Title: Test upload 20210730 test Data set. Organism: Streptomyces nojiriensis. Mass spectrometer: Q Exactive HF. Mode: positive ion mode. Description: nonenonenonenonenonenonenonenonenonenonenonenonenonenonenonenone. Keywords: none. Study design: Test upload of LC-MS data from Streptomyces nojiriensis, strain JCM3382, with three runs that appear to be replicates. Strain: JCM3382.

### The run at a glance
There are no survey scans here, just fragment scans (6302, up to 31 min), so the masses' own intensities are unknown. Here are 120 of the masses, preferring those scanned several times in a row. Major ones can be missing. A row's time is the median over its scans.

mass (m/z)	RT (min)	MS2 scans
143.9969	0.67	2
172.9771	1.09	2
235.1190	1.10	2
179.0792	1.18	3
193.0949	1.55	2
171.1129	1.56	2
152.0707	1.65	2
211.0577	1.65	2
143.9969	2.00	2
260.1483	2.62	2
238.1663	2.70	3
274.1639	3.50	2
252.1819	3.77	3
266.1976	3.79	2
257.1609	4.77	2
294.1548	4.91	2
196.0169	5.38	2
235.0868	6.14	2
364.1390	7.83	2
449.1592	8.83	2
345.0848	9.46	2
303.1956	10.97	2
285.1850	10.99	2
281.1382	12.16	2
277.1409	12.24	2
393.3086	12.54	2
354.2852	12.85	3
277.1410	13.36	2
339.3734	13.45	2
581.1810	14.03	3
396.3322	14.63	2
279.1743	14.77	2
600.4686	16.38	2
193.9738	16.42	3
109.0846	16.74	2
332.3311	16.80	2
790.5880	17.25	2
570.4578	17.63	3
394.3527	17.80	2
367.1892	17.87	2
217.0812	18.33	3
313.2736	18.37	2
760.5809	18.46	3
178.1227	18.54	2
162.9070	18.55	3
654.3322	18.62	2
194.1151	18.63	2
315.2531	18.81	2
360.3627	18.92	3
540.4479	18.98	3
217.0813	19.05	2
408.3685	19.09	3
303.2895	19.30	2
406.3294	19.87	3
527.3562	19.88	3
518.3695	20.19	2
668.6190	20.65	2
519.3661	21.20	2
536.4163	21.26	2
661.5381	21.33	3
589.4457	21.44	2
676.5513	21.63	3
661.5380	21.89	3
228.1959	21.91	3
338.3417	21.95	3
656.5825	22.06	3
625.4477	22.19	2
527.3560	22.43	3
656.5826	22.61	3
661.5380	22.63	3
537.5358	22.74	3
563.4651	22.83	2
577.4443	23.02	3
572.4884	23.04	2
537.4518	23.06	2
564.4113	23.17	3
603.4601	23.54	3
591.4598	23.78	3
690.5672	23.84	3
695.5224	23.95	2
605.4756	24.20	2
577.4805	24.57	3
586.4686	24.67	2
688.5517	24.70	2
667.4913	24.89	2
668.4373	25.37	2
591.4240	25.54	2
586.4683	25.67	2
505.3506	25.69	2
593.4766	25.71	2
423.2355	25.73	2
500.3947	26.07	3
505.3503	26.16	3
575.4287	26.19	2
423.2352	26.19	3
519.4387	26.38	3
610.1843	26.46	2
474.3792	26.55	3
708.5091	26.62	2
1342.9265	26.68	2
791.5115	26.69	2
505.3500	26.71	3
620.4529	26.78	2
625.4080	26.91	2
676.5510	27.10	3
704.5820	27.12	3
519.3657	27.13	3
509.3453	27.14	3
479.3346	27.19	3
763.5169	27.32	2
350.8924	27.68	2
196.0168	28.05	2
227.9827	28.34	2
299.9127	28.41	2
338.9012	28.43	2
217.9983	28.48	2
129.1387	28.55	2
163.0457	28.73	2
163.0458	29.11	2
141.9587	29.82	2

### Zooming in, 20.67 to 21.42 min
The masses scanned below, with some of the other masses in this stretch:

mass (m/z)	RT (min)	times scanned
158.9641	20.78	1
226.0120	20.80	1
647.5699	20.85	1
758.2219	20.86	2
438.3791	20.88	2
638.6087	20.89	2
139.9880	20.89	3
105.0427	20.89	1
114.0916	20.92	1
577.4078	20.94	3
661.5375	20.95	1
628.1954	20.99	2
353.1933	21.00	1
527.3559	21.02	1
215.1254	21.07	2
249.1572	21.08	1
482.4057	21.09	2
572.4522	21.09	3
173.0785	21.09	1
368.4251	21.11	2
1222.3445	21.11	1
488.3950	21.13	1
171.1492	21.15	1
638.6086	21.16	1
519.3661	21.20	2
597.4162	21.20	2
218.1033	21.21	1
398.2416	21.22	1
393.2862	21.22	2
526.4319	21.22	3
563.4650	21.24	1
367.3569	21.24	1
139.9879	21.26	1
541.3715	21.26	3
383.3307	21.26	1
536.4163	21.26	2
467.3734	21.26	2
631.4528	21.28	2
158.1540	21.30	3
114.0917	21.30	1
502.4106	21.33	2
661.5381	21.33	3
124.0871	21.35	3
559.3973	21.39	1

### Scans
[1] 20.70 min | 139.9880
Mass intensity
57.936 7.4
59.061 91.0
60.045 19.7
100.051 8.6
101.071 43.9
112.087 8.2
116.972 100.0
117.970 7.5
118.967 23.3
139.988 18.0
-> No formula scored well. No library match.

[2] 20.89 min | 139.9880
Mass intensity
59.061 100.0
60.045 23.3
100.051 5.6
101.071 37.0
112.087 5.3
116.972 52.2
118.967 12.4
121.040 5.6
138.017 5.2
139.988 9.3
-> No formula scored well. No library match.

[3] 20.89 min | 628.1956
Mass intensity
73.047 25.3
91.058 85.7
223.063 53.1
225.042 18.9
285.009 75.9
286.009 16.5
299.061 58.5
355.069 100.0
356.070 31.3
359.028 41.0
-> Reads as siloxane background ion. Estimated probability 0.95.

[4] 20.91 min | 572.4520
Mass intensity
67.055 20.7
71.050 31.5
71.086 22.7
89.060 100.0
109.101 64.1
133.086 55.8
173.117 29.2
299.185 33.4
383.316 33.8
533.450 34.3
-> Ion formula probably C32H62NO7+.
Assigned peaks: 383.316 C23H43O4+; 173.117 C9H17O3+; 109.101 C8H13+; 71.086 C5H11+; 71.050 C4H7O+; 67.055 C5H7+

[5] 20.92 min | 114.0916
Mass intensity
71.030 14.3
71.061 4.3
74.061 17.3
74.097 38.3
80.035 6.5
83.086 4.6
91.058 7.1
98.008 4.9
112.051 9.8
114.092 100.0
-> Ion formula probably C6H12NO+. Estimated probability 0.84.
Assigned peaks: 114.092 C6H12NO+ (precursor); 74.061 C3H8NO+ (C3H4 lost)

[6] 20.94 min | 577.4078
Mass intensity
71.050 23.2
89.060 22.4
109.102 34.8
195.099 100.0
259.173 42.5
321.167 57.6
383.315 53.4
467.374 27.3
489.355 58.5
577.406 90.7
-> Ion formula probably C32H58NaO7+.
Assigned peaks: 577.406 C32H58NaO7+ (precursor); 489.355 C28H50NaO5+ (C4H8O2 lost); 467.374 C28H51O5+; 383.315 C21H44NaO4+; 321.167 C16H26NaO5+; 195.099 C9H16NaO3+; 109.102 C8H13+; 71.050 C4H7O+

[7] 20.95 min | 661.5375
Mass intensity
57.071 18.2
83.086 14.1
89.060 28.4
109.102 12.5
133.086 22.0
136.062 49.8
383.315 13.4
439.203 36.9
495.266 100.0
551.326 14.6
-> Ion formula probably C39H74NaO6+. This spectrum alone may not be enough to confirm it. Much of the strong signal is not assigned to this ion.

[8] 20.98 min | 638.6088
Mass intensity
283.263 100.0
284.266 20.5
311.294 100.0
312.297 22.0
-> Ion formula probably C40H80NO4+.

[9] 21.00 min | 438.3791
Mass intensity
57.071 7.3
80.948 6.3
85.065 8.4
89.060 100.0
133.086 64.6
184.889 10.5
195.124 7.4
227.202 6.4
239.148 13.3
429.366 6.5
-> Ion C23H52NO6+, likely [M+NH4]+ of C23H48O6; structure open. Estimated probability 0.86.
Assigned peaks: 239.148 C10H23O6+; 195.124 C8H19O5+; 85.065 C5H9O+; 57.071 C4H9+
Structure candidates for C23H48O6 [M+NH4]+, most likely first: 0.13 2-[2-[2-[2-(2-tridecoxyethoxy)ethoxy]ethoxy]ethoxy]ethanol, CCCCCCCCCCCCCOCCOCCOCCOCCOCCO; 0.08 CCCCCCCCCCCC(C)OCCOCCOCCOCCOCCO (in silico); 0.03 CCCCCCCC(CCCCC)OCCOCCOCCOCCOCCO; 0.76 other

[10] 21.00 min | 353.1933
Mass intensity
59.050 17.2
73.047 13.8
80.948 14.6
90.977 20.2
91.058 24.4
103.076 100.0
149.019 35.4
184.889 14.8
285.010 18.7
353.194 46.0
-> Small ions: 103.076 C5H11O2+. No formula scored well. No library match.

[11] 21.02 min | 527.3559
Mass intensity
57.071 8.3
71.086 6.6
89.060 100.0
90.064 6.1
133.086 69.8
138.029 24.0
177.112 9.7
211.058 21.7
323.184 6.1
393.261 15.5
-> Small ions: 133.086 C6H13O3+, 89.060 C4H9O2+. Formula candidates: C27H52NaO8+, score 0.21. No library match.

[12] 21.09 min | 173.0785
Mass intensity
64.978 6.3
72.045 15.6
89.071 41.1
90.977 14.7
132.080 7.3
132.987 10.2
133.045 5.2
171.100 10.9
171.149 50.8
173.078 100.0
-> Ion formula probably C6H14NaO4+. This spectrum alone may not be enough to confirm it. Much of the strong signal is not assigned to this ion.

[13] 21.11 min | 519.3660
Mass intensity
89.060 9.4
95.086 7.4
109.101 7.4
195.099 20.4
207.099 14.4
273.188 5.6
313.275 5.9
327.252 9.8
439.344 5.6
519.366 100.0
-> Small ions: 109.101 C8H13+, 95.086 C7H11+, 89.060 C4H9O2+. Formula candidates: C29H52NaO6+, score 0.30. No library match.

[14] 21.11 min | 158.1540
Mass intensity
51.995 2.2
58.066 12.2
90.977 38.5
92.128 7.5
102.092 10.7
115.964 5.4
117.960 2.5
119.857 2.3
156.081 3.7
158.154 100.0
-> Ion C9H20NO+, likely [M+H]+ of C9H19NO; structure open.

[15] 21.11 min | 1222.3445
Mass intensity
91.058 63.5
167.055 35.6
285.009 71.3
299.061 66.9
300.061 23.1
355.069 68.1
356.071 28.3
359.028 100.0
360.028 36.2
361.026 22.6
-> Reads as siloxane background ion. Estimated probability 0.95.

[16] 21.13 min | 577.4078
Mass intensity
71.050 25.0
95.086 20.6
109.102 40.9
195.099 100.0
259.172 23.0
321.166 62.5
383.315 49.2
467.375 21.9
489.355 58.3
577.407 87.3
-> Ion formula probably C32H58NaO7+.
Assigned peaks: 489.355 C28H50NaO5+ (C4H8O2 lost); 467.375 C28H51O5+; 383.315 C21H44NaO4+; 195.099 C9H16NaO3+; 109.102 C8H13+; 95.086 C7H11+; 71.050 C4H7O+

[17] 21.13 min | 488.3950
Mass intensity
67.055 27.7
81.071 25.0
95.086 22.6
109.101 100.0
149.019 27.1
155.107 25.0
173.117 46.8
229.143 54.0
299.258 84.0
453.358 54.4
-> Ion formula probably C27H54NO6+.
Assigned peaks: 453.358 C27H49O5+ (H2O + NH3 lost); 299.258 C18H35O3+; 229.143 C12H21O4+; 173.117 C9H17O3+; 155.107 C9H15O2+; 109.101 C8H13+; 95.086 C7H11+; 81.071 C6H9+; 67.055 C5H7+

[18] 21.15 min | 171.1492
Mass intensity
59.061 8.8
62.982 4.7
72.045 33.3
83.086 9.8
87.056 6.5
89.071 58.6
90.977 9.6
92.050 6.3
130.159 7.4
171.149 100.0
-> [M+H]+ of C9H18N2O; best candidate, uncertain: 3-Cyclohexyl-1,1-dimethylurea, CN(C)C(=O)NC1CCCCC1. Estimated probability 0.51.
Assigned peaks: 171.149 C9H19N2O+ (precursor); 92.050 C6H6N+; 89.071 C3H9N2O+ (C6H10 lost); 87.056 C3H7N2O+ (C6H12 lost); 83.086 C6H11+ (C3H8N2O lost); 72.045 C3H6NO+ (C6H13N lost); 59.061 C2H7N2+
Structure candidates for C9H18N2O [M+H]+, most likely first: 0.51 3-Cyclohexyl-1,1-dimethylurea, CN(C)C(=O)NC1CCCCC1; 0.49 other

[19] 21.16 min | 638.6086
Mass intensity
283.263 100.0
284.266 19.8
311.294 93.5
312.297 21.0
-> Ion formula probably C40H80NO4+.

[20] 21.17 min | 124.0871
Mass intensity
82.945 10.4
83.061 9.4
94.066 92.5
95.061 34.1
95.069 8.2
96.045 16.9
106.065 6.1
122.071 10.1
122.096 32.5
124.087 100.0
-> Ion formula C6H10N3+; adduct and structure open.

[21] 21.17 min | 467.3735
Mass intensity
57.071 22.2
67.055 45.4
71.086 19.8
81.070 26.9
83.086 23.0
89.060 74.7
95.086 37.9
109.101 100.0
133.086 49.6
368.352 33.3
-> Ion formula probably C28H51O5+. Estimated probability 0.75.
Assigned peaks: 109.101 C8H13+; 95.086 C7H11+; 83.086 C6H11+; 81.070 C6H9+; 71.086 C5H11+; 67.055 C5H7+; 57.071 C4H9+

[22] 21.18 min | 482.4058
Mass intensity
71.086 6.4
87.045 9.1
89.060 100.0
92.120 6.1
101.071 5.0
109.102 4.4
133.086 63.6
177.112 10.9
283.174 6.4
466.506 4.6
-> Ion C25H56NO7+, likely [M+NH4]+ of C25H52O7; structure open. Estimated probability 0.95.
Assigned peaks: 109.102 C8H13+; 87.045 C4H7O2+; 71.086 C5H11+

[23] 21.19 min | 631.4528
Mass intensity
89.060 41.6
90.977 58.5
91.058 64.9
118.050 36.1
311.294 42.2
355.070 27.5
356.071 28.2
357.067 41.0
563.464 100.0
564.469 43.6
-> Small ions: 118.050 C4H8NO3+, 89.060 C4H9O2+. No formula scored well. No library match.

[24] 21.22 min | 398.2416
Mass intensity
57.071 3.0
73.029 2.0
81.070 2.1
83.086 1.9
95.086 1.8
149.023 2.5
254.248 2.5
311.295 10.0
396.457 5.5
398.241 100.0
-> Ion formula probably C21H33N3NaO3+. Another ion of the same compound would help confirm this.

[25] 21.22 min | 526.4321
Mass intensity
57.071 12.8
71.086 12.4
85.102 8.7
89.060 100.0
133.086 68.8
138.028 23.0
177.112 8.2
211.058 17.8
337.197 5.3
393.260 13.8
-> Ion formula probably C27H60NO8+. Estimated probability 0.62.
Assigned peaks: 85.102 C6H13+; 71.086 C5H11+; 57.071 C4H9+
Structure candidates for C27H56O8 [M+NH4]+, most likely first: 0.23 CCCCCCCCCCCCCOCCOCCOCCOCCOCCOCCOCCO; 0.03 CC(C)CCCCCCCCCCOCCOCCOCCOCCOCCOCCOCCO; 0.03 CCCCCCCCCCCC(C)OCCOCCOCCOCCOCCOCCOCCO (in silico); 0.71 other

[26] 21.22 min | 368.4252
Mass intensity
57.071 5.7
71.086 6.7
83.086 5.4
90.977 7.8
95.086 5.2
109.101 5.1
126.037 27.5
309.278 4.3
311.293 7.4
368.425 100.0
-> Small ions: 109.101 C8H13+, 95.086 C7H11+, 83.086 C6H11+, 71.086 C5H11+. No formula scored well. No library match.

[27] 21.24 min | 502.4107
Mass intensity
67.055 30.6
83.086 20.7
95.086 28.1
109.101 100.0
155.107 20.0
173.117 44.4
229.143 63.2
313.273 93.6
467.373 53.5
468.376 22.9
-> Ion formula probably C28H56NO6+.
Assigned peaks: 467.373 C28H51O5+ (H2O + NH3 lost); 229.143 C12H21O4+; 173.117 C9H17O3+; 155.107 C9H15O2+; 109.101 C8H13+; 95.086 C7H11+; 83.086 C6H11+; 67.055 C5H7+

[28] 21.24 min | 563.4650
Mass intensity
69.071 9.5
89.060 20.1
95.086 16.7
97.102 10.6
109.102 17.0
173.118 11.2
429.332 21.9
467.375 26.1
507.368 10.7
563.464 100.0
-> Small ions: 173.118 C9H17O3+, 97.102 C7H13+, 95.086 C7H11+, 89.060 C4H9O2+. No formula scored well. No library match.

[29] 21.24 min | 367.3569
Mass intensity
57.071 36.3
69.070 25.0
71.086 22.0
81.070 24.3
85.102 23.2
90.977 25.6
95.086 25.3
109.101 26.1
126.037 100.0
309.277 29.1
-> Ion C24H47O2+, likely [M+H]+ of C24H46O2; structure open. Estimated probability 0.87.
Assigned peaks: 109.101 C8H13+; 95.086 C7H11+; 85.102 C6H13+; 81.070 C6H9+; 71.086 C5H11+; 69.070 C5H9+; 57.071 C4H9+

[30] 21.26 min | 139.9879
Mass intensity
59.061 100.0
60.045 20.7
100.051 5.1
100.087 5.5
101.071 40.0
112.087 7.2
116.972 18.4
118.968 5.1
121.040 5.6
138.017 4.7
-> No formula scored well. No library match.

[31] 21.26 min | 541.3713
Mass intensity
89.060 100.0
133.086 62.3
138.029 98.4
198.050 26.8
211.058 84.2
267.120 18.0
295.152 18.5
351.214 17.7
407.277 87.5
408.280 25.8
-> Small ions: 133.086 C6H13O3+, 89.060 C4H9O2+. No formula scored well. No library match.

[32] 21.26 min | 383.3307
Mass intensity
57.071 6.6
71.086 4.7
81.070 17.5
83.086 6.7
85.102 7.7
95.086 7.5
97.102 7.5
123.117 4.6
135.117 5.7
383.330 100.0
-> Ion formula C27H43O+; adduct and structure open. Estimated probability 0.91.
Assigned peaks: 383.330 C27H43O+ (precursor); 135.117 C10H15+; 123.117 C9H15+; 97.102 C7H13+; 95.086 C7H11+; 85.102 C6H13+; 83.086 C6H11+; 81.070 C6H9+; 71.086 C5H11+; 57.071 C4H9+
Structure candidates, most likely first: 0.18 3,5-cholestadien-7-one, CC(C)CCCC(C)C1CCC2C3C(=O)C=C4C=CCCC4(C)C3CCC12C as [M+H]+; 0.03 CC(C)CCCC(C)C1CCC2C3C=CC4CC(=O)C=CC4(C)C3CCC12C as [M+H]+; 0.03 cholesta-5,7-dien-3beta,25-diol, CC(CCCC(C)(C)O)C1CCC2C3=CC=C4CC(O)CCC4(C)C3CCC21C as [M+H-H2O]+; 0.76 other

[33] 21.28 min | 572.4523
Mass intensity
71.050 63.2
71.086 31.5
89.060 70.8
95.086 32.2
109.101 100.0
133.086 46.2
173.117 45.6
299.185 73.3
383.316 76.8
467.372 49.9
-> Ion formula probably C32H62NO7+.
Assigned peaks: 383.316 C23H43O4+; 173.117 C9H17O3+; 109.101 C8H13+; 95.086 C7H11+; 71.086 C5H11+; 71.050 C4H7O+

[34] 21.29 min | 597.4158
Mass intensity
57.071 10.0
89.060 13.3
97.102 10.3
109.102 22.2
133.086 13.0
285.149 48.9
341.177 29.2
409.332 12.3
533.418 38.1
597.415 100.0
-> Small ions: 133.086 C6H13O3+, 109.102 C8H13+, 97.102 C7H13+, 89.060 C4H9O2+. No formula scored well. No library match.

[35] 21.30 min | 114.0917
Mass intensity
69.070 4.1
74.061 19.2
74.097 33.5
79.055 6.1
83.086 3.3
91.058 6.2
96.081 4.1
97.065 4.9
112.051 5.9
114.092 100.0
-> Ion formula probably C6H12NO+. Estimated probability 0.84.
Assigned peaks: 114.092 C6H12NO+ (precursor); 97.065 C6H9O+ (NH3 lost); 96.081 C6H10N+ (H2O lost); 79.055 C6H7+ (H2O + NH3 lost); 74.061 C3H8NO+ (C3H4 lost); 69.070 C5H9+ (CH3NO lost)

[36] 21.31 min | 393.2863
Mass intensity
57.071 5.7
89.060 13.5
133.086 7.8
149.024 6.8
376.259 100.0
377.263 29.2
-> Ion formula probably C21H37N4O3+.

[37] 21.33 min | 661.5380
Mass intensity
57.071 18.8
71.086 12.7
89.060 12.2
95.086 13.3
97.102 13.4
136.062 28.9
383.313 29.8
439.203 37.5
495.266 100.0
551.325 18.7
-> Ion formula C39H74NaO6+; adduct and structure open. Much of the strong signal is not assigned to this ion.

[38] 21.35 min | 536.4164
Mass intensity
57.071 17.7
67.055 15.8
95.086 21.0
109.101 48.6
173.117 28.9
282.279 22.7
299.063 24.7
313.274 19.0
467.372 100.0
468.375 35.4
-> Small ions: 109.101 C8H13+, 95.086 C7H11+. No formula scored well. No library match.

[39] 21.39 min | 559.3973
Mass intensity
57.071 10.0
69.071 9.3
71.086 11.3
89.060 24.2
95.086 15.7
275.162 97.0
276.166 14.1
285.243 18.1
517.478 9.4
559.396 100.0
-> Ion formula C32H56NaO6+; adduct and structure open. Another ion of the same compound would help confirm this. Estimated probability 0.96.
Assigned peaks: 559.396 C32H56NaO6+ (precursor); 285.243 C17H33O3+; 275.162 C15H24NaO3+; 95.086 C7H11+; 71.086 C5H11+; 69.071 C5H9+; 57.071 C4H9+

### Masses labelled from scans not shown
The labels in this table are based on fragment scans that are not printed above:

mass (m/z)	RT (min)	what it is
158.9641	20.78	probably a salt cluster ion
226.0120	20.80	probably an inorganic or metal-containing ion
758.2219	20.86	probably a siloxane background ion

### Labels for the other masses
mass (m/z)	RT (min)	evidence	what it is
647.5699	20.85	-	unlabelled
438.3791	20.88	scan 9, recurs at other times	probably C23H48O6 [M+NH4]+ (perhaps background, or a peak's tail)
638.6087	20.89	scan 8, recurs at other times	tentatively C40H80NO4+ (perhaps background, or a peak's tail)
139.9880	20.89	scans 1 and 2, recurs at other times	unlabelled (perhaps background, or a peak's tail)
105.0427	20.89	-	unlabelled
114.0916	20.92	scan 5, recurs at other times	tentatively C6H12NO+ (perhaps background, or a peak's tail)
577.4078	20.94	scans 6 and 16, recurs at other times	tentatively C32H58NaO7+ (perhaps background, or a peak's tail)
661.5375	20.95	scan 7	tentatively C39H74NaO6+ (the spectrum may be mixed)
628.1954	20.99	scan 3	probably a siloxane background ion
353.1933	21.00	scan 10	unlabelled
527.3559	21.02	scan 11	unlabelled
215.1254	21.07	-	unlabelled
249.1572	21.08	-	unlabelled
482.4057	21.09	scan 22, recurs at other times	probably C25H52O7 [M+NH4]+ (perhaps background, or a peak's tail)
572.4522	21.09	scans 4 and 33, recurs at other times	tentatively C32H62NO7+ (perhaps background, or a peak's tail)
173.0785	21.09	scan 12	tentatively C6H14NaO4+ (the spectrum may be mixed)
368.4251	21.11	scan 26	unlabelled
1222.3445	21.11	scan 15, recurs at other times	probably a siloxane background ion (perhaps background, or a peak's tail)
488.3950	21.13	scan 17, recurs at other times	tentatively C27H54NO6+ (perhaps background, or a peak's tail)
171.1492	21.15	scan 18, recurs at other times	tentatively 3-Cyclohexyl-1,1-dimethylurea, C9H18N2O [M+H]+ (perhaps background, or a peak's tail)
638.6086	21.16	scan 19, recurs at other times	tentatively C40H80NO4+ (perhaps background, or a peak's tail)
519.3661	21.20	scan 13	unlabelled
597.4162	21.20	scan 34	unlabelled
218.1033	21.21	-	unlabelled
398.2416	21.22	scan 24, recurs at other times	tentatively C21H33N3NaO3+ (perhaps background, or a peak's tail)
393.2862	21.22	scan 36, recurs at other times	tentatively C21H37N4O3+ (perhaps background, or a peak's tail)
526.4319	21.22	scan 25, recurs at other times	tentatively C27H60NO8+ (perhaps background, or a peak's tail)
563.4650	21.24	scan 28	unlabelled
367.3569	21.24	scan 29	probably C24H46O2 [M+H]+
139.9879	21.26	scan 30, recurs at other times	unlabelled (perhaps background, or a peak's tail)
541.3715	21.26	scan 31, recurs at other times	unlabelled (perhaps background, or a peak's tail)
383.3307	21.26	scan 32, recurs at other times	C27H43O+ (perhaps background, or a peak's tail)
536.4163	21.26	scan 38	unlabelled
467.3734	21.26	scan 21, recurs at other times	tentatively C28H51O5+ (perhaps background, or a peak's tail)
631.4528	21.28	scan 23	unlabelled
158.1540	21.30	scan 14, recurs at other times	probably C9H19NO [M+H]+ (perhaps background, or a peak's tail)
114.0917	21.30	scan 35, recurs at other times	tentatively C6H12NO+ (perhaps background, or a peak's tail)
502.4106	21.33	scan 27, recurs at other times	tentatively C28H56NO6+ (perhaps background, or a peak's tail)
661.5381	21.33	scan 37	probably C39H74NaO6+ (the spectrum may be mixed)
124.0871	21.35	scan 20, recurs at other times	probably C6H10N3+ (perhaps background, or a peak's tail)
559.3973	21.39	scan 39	probably C32H56NaO6+